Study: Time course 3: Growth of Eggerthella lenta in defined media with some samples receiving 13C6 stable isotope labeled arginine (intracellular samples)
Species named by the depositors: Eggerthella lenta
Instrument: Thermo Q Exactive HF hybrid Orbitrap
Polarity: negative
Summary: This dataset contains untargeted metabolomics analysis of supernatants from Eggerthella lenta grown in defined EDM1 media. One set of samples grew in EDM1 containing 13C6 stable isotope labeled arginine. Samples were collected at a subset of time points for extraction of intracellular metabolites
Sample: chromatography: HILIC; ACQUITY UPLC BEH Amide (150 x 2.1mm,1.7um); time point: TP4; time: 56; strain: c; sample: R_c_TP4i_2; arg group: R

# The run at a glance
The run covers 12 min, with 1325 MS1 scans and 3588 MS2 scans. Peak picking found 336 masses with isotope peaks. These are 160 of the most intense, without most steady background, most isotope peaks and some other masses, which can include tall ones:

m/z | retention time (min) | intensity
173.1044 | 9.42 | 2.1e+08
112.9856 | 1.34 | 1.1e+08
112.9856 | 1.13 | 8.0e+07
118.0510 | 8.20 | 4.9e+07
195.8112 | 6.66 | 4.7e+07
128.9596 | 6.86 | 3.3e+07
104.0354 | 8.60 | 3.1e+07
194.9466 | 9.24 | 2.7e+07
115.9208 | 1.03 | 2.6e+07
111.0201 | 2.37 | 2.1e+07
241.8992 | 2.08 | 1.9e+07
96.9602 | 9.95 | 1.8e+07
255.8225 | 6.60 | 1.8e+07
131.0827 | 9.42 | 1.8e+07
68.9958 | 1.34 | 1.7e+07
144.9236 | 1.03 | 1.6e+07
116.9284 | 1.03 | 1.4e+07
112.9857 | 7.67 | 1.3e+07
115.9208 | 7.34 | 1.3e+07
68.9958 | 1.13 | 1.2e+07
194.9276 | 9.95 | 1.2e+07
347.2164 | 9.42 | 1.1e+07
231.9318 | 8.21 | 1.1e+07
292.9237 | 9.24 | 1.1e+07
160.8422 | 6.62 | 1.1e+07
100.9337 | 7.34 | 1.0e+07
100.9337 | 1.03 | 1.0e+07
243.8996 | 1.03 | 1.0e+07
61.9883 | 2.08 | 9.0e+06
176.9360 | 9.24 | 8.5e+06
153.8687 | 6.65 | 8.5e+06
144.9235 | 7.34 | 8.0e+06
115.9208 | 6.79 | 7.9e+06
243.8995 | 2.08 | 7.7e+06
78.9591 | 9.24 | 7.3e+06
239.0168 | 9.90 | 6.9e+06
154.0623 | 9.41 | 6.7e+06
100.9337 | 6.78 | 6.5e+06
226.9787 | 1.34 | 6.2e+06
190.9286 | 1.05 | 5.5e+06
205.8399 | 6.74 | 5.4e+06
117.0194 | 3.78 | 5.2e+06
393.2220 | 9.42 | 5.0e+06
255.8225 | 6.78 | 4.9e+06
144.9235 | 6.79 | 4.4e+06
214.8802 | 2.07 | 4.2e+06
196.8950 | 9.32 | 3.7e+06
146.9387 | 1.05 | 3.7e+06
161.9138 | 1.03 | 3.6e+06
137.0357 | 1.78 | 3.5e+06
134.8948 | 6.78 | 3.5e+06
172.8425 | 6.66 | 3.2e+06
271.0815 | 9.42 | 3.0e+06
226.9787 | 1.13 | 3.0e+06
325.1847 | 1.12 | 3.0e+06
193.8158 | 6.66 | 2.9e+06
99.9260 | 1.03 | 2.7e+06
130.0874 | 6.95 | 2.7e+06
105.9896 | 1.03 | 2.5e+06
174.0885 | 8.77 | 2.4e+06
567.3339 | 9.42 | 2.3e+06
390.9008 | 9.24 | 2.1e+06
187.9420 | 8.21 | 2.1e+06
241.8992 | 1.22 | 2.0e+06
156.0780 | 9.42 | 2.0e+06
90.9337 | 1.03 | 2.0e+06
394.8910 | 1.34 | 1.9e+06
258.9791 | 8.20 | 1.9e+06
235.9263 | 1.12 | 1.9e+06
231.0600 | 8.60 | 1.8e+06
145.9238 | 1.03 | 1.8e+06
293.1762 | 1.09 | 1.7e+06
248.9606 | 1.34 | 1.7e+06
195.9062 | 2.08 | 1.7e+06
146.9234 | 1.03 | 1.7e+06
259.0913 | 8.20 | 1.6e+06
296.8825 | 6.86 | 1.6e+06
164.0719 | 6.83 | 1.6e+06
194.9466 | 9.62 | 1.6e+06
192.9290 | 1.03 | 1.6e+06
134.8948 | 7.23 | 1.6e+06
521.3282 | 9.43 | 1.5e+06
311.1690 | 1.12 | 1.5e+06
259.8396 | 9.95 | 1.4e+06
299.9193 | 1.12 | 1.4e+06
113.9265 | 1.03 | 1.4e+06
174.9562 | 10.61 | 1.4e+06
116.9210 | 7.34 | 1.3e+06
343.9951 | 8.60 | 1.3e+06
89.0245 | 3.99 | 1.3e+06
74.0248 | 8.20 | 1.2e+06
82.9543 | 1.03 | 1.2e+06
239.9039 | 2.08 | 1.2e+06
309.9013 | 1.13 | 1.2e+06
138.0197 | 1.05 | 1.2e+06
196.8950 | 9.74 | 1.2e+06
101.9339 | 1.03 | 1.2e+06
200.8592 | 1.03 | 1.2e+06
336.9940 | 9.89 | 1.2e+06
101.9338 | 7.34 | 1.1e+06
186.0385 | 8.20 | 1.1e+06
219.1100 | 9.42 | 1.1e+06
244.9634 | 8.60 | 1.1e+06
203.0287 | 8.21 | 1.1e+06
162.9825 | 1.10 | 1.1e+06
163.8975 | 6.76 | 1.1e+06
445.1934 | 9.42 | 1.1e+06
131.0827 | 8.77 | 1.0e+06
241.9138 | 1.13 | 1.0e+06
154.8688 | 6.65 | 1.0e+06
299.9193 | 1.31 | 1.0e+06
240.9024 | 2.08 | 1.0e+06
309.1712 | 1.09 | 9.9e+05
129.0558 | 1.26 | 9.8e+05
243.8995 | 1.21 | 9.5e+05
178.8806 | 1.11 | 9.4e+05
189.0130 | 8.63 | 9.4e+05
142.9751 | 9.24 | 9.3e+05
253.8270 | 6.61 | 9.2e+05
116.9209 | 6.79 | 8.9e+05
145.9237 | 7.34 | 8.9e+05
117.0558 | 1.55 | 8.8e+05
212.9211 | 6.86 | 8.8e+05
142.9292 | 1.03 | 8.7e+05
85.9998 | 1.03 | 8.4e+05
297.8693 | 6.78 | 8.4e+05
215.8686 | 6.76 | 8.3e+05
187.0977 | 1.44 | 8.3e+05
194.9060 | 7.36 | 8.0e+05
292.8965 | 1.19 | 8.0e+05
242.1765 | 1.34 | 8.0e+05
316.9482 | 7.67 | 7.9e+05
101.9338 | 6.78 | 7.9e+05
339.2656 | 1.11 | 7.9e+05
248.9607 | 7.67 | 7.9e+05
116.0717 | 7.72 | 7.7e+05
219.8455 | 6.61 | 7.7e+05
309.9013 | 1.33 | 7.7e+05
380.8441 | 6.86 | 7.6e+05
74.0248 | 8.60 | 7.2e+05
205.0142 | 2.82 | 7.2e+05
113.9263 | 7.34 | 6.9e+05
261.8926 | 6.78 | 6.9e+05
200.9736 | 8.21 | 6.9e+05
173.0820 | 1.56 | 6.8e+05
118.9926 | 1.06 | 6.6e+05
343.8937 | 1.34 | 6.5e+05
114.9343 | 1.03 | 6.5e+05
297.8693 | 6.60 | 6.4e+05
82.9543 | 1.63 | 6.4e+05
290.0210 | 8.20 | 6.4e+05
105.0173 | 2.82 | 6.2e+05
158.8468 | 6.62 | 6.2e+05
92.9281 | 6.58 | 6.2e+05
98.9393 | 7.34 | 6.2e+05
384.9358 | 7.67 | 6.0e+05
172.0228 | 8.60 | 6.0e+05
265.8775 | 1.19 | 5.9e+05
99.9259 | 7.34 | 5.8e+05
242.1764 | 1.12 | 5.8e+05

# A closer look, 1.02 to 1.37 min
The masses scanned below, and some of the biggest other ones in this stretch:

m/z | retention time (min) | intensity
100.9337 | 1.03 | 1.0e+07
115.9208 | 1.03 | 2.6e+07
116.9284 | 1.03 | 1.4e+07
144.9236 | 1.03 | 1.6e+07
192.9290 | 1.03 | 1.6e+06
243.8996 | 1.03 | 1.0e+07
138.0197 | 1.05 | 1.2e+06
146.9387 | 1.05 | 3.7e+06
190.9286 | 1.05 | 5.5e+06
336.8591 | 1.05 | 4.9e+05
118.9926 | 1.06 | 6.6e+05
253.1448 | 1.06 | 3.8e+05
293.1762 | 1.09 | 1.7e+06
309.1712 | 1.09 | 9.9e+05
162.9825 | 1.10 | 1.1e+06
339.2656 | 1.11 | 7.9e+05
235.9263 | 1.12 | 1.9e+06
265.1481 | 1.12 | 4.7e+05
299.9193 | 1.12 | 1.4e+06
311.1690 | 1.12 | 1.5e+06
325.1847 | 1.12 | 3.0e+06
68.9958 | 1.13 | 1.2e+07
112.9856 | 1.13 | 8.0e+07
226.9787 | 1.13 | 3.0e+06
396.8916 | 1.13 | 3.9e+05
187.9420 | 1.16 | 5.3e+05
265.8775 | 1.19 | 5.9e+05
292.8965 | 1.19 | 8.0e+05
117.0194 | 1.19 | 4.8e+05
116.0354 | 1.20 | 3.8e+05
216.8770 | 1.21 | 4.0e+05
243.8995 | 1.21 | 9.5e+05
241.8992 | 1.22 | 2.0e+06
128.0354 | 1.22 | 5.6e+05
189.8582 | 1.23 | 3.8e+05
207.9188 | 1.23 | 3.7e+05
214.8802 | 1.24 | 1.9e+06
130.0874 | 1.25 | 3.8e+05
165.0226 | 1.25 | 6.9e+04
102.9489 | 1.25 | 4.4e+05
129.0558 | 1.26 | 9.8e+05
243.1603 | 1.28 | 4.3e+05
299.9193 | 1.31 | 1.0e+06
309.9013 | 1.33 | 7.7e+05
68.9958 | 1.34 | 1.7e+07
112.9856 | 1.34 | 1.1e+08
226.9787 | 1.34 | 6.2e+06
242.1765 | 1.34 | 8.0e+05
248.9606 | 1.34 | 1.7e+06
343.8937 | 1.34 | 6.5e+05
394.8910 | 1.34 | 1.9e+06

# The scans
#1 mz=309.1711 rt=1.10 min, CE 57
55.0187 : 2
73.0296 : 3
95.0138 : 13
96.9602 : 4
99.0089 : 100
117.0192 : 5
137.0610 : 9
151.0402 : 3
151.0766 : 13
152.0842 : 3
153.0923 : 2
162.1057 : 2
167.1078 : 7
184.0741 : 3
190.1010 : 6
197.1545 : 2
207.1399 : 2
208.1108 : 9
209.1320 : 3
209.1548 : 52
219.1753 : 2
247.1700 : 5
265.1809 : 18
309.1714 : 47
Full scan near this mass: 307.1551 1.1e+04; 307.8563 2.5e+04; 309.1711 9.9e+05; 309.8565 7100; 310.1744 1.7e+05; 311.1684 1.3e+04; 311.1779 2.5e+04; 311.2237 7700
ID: The ion is C17H25O5-.
Assigned peaks:
309.1714 = precursor
265.1809 = C16H25O3- (CO2 lost)
247.1700 = C16H23O2- (CH2O3 lost)
209.1548 = C13H21O2-
167.1078 = C10H15O2-
151.0766 = C9H11O2-
137.0610 = C8H9O2-
117.0192 = C4H5O4-
99.0089 = C4H3O3-
95.0138 = C5H3O2-

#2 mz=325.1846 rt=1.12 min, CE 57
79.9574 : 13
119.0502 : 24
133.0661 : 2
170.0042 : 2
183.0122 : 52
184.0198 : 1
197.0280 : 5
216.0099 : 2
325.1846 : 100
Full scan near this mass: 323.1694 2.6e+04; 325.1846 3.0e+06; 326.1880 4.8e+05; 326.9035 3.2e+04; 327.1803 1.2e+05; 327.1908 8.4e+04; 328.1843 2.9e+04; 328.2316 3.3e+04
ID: Likely formula C18H30O3S ([M-H]-, ion C18H29O3S-). Class: Benzene and substituted derivatives.
Assigned peaks:
325.1846 = precursor
197.0280 = C9H9O3S-
183.0122 = C8H7O3S-
119.0502 = C8H7O-
Possible structures for C18H30O3S [M-H]- (probability):
4-dodecan-3-ylbenzenesulfonic acid, CCCCCCCCCC(CC)c1ccc(S(=O)(=O)O)cc1 (14%)
2-dodecan-3-ylbenzenesulfonic acid, CCCCCCCCCC(CC)c1ccccc1S(=O)(=O)O (5%)
4-dodecan-2-ylbenzenesulfonic acid, CCCCCCCCCCC(C)c1ccc(S(=O)(=O)O)cc1 (5%)
none of these (76%)

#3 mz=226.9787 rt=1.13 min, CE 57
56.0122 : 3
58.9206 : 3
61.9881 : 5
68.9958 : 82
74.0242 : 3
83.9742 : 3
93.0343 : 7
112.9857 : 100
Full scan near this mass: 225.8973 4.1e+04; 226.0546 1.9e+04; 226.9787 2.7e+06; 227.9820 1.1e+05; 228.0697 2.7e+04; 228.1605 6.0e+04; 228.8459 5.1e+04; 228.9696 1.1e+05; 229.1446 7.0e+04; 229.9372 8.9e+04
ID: The ion is C4HF6O4-.
Assigned peaks:
112.9857 = C2F3O2-
68.9958 = CF3-

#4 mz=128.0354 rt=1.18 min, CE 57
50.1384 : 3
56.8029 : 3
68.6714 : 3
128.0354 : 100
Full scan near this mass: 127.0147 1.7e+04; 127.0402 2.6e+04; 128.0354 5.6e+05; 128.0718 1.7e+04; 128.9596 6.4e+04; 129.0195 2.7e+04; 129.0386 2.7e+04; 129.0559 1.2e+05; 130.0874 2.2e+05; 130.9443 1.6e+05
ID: The ion is C5H6NO3-. A better scan would help confirm this.

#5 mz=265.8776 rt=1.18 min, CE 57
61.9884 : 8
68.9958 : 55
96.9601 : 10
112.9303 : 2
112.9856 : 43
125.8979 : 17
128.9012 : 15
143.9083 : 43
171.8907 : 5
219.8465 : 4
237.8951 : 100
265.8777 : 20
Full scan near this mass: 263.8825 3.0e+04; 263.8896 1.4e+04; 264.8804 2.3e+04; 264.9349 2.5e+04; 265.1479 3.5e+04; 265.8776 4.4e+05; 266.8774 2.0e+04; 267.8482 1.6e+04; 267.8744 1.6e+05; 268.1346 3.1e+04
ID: Likely inorganic or metal-containing ion.

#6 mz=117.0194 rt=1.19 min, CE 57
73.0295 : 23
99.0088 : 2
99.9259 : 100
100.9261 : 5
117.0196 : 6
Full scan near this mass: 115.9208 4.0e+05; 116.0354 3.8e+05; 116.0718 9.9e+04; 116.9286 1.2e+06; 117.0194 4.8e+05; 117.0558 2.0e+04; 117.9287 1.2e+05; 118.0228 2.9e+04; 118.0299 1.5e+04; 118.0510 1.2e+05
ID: The ion is C4H5O4-. The spectrum may be mixed.

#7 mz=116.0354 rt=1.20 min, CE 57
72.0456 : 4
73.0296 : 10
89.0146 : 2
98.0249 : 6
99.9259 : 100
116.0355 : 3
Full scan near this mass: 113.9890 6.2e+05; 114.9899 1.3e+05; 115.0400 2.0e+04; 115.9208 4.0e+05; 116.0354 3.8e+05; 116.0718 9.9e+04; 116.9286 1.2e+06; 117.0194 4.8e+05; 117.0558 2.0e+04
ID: The ion is C4H6NO3-. Some main peaks are unassigned, so the spectrum may be mixed. The spectrum may be mixed.

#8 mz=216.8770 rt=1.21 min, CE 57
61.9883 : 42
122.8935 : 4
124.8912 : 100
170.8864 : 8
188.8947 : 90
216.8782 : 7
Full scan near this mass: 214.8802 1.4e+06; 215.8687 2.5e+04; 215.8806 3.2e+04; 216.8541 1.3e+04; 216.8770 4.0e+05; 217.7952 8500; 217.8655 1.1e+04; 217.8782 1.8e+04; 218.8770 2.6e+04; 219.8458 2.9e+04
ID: Likely inorganic or metal-containing ion.

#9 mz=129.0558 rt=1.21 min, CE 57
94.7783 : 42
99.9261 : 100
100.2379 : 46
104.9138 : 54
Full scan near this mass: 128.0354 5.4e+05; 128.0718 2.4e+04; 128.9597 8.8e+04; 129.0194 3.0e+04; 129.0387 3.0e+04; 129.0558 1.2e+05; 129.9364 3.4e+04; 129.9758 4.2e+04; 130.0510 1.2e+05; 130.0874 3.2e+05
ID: The ion is C6H9O3-. A better scan would help confirm this. Some main peaks are unassigned, so the spectrum may be mixed. The spectrum may be mixed.

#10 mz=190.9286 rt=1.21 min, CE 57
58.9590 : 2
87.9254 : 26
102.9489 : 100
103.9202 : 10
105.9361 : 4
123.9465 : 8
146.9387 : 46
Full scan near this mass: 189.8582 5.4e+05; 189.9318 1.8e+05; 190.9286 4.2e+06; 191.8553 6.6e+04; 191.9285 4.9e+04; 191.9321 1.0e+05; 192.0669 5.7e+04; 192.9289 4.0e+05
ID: Likely inorganic or metal-containing ion.

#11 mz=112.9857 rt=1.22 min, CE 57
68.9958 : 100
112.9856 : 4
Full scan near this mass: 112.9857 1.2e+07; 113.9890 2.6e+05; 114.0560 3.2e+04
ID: Likely Trifluoroacetic acid, O=C(O)C(F)(F)F (C2HF3O2, [M-H]-). A better scan would help confirm this.
Assigned peaks:
112.9856 = precursor
68.9958 = CF3- (CO2 lost)
Possible structures for C2HF3O2 [M-H]- (probability):
Trifluoroacetic acid, O=C(O)C(F)(F)F (72%)
none of these (28%)

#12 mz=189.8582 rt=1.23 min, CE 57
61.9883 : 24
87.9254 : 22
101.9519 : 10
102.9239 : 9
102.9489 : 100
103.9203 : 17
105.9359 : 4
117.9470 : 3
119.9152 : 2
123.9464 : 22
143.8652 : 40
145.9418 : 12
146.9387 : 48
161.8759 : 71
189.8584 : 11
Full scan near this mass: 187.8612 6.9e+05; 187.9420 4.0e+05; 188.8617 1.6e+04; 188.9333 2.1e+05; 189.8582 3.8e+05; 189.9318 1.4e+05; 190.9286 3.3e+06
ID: Likely inorganic or metal-containing ion.

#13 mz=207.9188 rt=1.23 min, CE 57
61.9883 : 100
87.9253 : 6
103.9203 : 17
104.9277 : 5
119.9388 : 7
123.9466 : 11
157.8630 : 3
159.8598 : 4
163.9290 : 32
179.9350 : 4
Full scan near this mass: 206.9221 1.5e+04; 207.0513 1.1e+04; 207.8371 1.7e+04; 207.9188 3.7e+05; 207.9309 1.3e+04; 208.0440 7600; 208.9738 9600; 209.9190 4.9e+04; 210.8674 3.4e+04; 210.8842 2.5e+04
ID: Likely inorganic or metal-containing ion.

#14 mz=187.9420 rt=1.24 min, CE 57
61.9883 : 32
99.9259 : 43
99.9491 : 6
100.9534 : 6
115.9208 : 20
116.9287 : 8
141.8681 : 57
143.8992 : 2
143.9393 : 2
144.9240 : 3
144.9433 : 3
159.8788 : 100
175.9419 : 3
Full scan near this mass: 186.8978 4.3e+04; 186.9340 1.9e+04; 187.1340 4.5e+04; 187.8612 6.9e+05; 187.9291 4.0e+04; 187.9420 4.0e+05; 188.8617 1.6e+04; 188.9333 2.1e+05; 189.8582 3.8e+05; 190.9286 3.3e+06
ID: Likely inorganic or metal-containing ion. The spectrum may be mixed.

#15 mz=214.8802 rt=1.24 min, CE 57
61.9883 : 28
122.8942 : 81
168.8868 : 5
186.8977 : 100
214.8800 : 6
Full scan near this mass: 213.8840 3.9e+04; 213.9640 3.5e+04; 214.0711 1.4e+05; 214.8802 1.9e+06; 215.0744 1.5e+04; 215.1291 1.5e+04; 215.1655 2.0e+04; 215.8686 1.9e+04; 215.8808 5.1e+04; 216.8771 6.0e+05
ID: Likely inorganic or metal-containing ion.

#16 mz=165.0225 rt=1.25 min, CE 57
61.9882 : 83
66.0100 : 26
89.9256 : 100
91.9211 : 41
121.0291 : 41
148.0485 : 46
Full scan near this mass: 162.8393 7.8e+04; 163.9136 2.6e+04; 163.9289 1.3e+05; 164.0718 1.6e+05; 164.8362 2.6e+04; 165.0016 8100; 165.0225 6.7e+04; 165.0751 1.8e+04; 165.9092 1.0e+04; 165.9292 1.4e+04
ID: Likely inorganic or metal-containing ion. A better scan would help confirm this.

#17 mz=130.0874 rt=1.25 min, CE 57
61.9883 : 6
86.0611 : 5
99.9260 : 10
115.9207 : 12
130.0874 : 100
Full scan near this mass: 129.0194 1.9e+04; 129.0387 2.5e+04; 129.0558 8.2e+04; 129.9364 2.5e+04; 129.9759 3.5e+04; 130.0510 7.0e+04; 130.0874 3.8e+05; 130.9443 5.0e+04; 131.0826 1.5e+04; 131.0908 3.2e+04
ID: Tentative composition C6H12NO2-.

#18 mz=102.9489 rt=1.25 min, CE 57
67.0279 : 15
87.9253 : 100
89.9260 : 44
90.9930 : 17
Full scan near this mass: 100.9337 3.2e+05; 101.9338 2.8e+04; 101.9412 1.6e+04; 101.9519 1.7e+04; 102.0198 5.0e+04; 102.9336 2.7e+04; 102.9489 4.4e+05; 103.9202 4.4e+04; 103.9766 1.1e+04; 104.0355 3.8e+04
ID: Likely inorganic or metal-containing ion.

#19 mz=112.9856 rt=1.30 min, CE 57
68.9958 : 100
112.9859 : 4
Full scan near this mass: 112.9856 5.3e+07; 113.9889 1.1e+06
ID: [M-H]- of C2HF3O2; best candidate, uncertain: Trifluoroacetic acid, O=C(O)C(F)(F)F. Class: Carboxylic acids and derivatives. A better scan would help confirm this.
Assigned peaks:
112.9859 = precursor
68.9958 = CF3- (CO2 lost)
Possible structures for C2HF3O2 [M-H]- (probability):
Trifluoroacetic acid, O=C(O)C(F)(F)F (57%)
2,2-difluoro-2-hydroxyacetyl fluoride, O=C(F)C(O)(F)F (6%)
3,3,4-trifluorodioxetane, FC1OOC1(F)F (3%)
none of these (34%)

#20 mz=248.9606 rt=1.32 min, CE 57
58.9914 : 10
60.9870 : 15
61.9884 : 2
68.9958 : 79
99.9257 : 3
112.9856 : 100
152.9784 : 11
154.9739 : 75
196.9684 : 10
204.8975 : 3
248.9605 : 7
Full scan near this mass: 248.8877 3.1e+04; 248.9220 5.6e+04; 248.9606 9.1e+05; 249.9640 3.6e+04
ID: Appears at about the same time as scan 19, and the two masses fit one molecule, C2HF3O2, as [M-H]- there and [2M+Na-2H]- here. The ion is then C4F6NaO4-.
Assigned peaks:
248.9605 = precursor
154.9739 = C2F4NaO2- (C2F2O2 lost)
112.9856 = C2F3O2-
68.9958 = CF3-

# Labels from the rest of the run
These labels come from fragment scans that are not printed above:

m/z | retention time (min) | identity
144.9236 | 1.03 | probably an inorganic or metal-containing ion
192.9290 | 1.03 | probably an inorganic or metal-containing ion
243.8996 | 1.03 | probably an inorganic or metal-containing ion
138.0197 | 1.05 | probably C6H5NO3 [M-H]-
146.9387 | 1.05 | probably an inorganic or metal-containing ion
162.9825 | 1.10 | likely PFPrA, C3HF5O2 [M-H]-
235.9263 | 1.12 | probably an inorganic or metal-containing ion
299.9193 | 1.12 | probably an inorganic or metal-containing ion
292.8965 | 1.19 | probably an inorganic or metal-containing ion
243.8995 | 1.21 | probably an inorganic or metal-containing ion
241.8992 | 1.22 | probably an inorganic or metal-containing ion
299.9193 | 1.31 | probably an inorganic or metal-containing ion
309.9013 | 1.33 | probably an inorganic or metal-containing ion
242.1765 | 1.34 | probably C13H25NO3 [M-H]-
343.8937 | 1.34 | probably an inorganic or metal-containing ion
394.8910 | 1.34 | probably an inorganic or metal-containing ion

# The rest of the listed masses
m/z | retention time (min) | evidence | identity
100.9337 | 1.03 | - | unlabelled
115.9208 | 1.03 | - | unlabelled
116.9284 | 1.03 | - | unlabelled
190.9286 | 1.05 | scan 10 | probably an inorganic or metal-containing ion
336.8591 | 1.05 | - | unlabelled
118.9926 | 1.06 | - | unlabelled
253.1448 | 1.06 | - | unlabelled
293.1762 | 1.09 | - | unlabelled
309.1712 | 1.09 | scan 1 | C17H25O5-
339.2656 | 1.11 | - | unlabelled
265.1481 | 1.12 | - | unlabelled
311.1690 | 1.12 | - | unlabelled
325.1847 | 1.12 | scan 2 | probably C18H30O3S [M-H]-
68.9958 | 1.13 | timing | probably an in-source fragment of the molecule that gives 112.9856 (likely Trifluoroacetic acid), usually a lab contaminant
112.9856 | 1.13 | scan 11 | likely Trifluoroacetic acid, C2HF3O2 [M-H]-, usually a lab contaminant
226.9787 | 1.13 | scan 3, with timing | probably [2M-H]- of the molecule that gives 112.9856 (likely Trifluoroacetic acid), usually a lab contaminant
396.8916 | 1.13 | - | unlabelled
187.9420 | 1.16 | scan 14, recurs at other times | probably an inorganic or metal-containing ion (perhaps background, or a peak's tail)
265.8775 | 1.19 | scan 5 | probably an inorganic or metal-containing ion
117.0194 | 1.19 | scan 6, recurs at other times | probably C4H5O4- (the spectrum may be mixed) (perhaps background, or a peak's tail)
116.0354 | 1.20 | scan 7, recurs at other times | probably C4H6NO3- (the spectrum may be mixed) (perhaps background, or a peak's tail)
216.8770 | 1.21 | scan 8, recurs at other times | probably an inorganic or metal-containing ion (perhaps background, or a peak's tail)
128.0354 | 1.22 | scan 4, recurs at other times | probably C5H6NO3- (perhaps background, or a peak's tail)
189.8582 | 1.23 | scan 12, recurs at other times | probably an inorganic or metal-containing ion (perhaps background, or a peak's tail)
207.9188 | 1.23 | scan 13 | probably an inorganic or metal-containing ion
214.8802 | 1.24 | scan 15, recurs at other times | probably an inorganic or metal-containing ion (perhaps background, or a peak's tail)
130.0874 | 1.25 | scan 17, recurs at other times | tentatively C6H12NO2- (perhaps background, or a peak's tail)
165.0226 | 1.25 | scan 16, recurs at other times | probably an inorganic or metal-containing ion (perhaps background, or a peak's tail)
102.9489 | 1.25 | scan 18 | probably an inorganic or metal-containing ion
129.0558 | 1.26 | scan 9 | probably C6H9O3- (the spectrum may be mixed)
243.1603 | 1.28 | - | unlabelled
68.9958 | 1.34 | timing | probably an in-source fragment of the molecule that gives 112.9856 (tentatively Trifluoroacetic acid), usually a lab contaminant
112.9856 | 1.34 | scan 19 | tentatively Trifluoroacetic acid, C2HF3O2 [M-H]-, usually a lab contaminant
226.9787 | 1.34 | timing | probably [2M-H]- of the molecule that gives 112.9856 (tentatively Trifluoroacetic acid), usually a lab contaminant
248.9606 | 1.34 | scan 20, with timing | probably [2M+Na-2H]- of the molecule that gives 112.9856 (tentatively Trifluoroacetic acid), usually a lab contaminant

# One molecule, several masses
- At 1.13 min, 3 masses probably come from one molecule, likely Trifluoroacetic acid (C2HF3O2), usually a lab contaminant: 112.9856 [M-H]-, 226.9787 [2M-H]- and 68.9958 fragment.
- At 1.34 min, 4 masses probably come from one molecule, tentatively Trifluoroacetic acid (C2HF3O2), usually a lab contaminant: 112.9856 [M-H]-, 226.9787 [2M-H]-, 248.9606 [2M+Na-2H]- and 68.9958 fragment.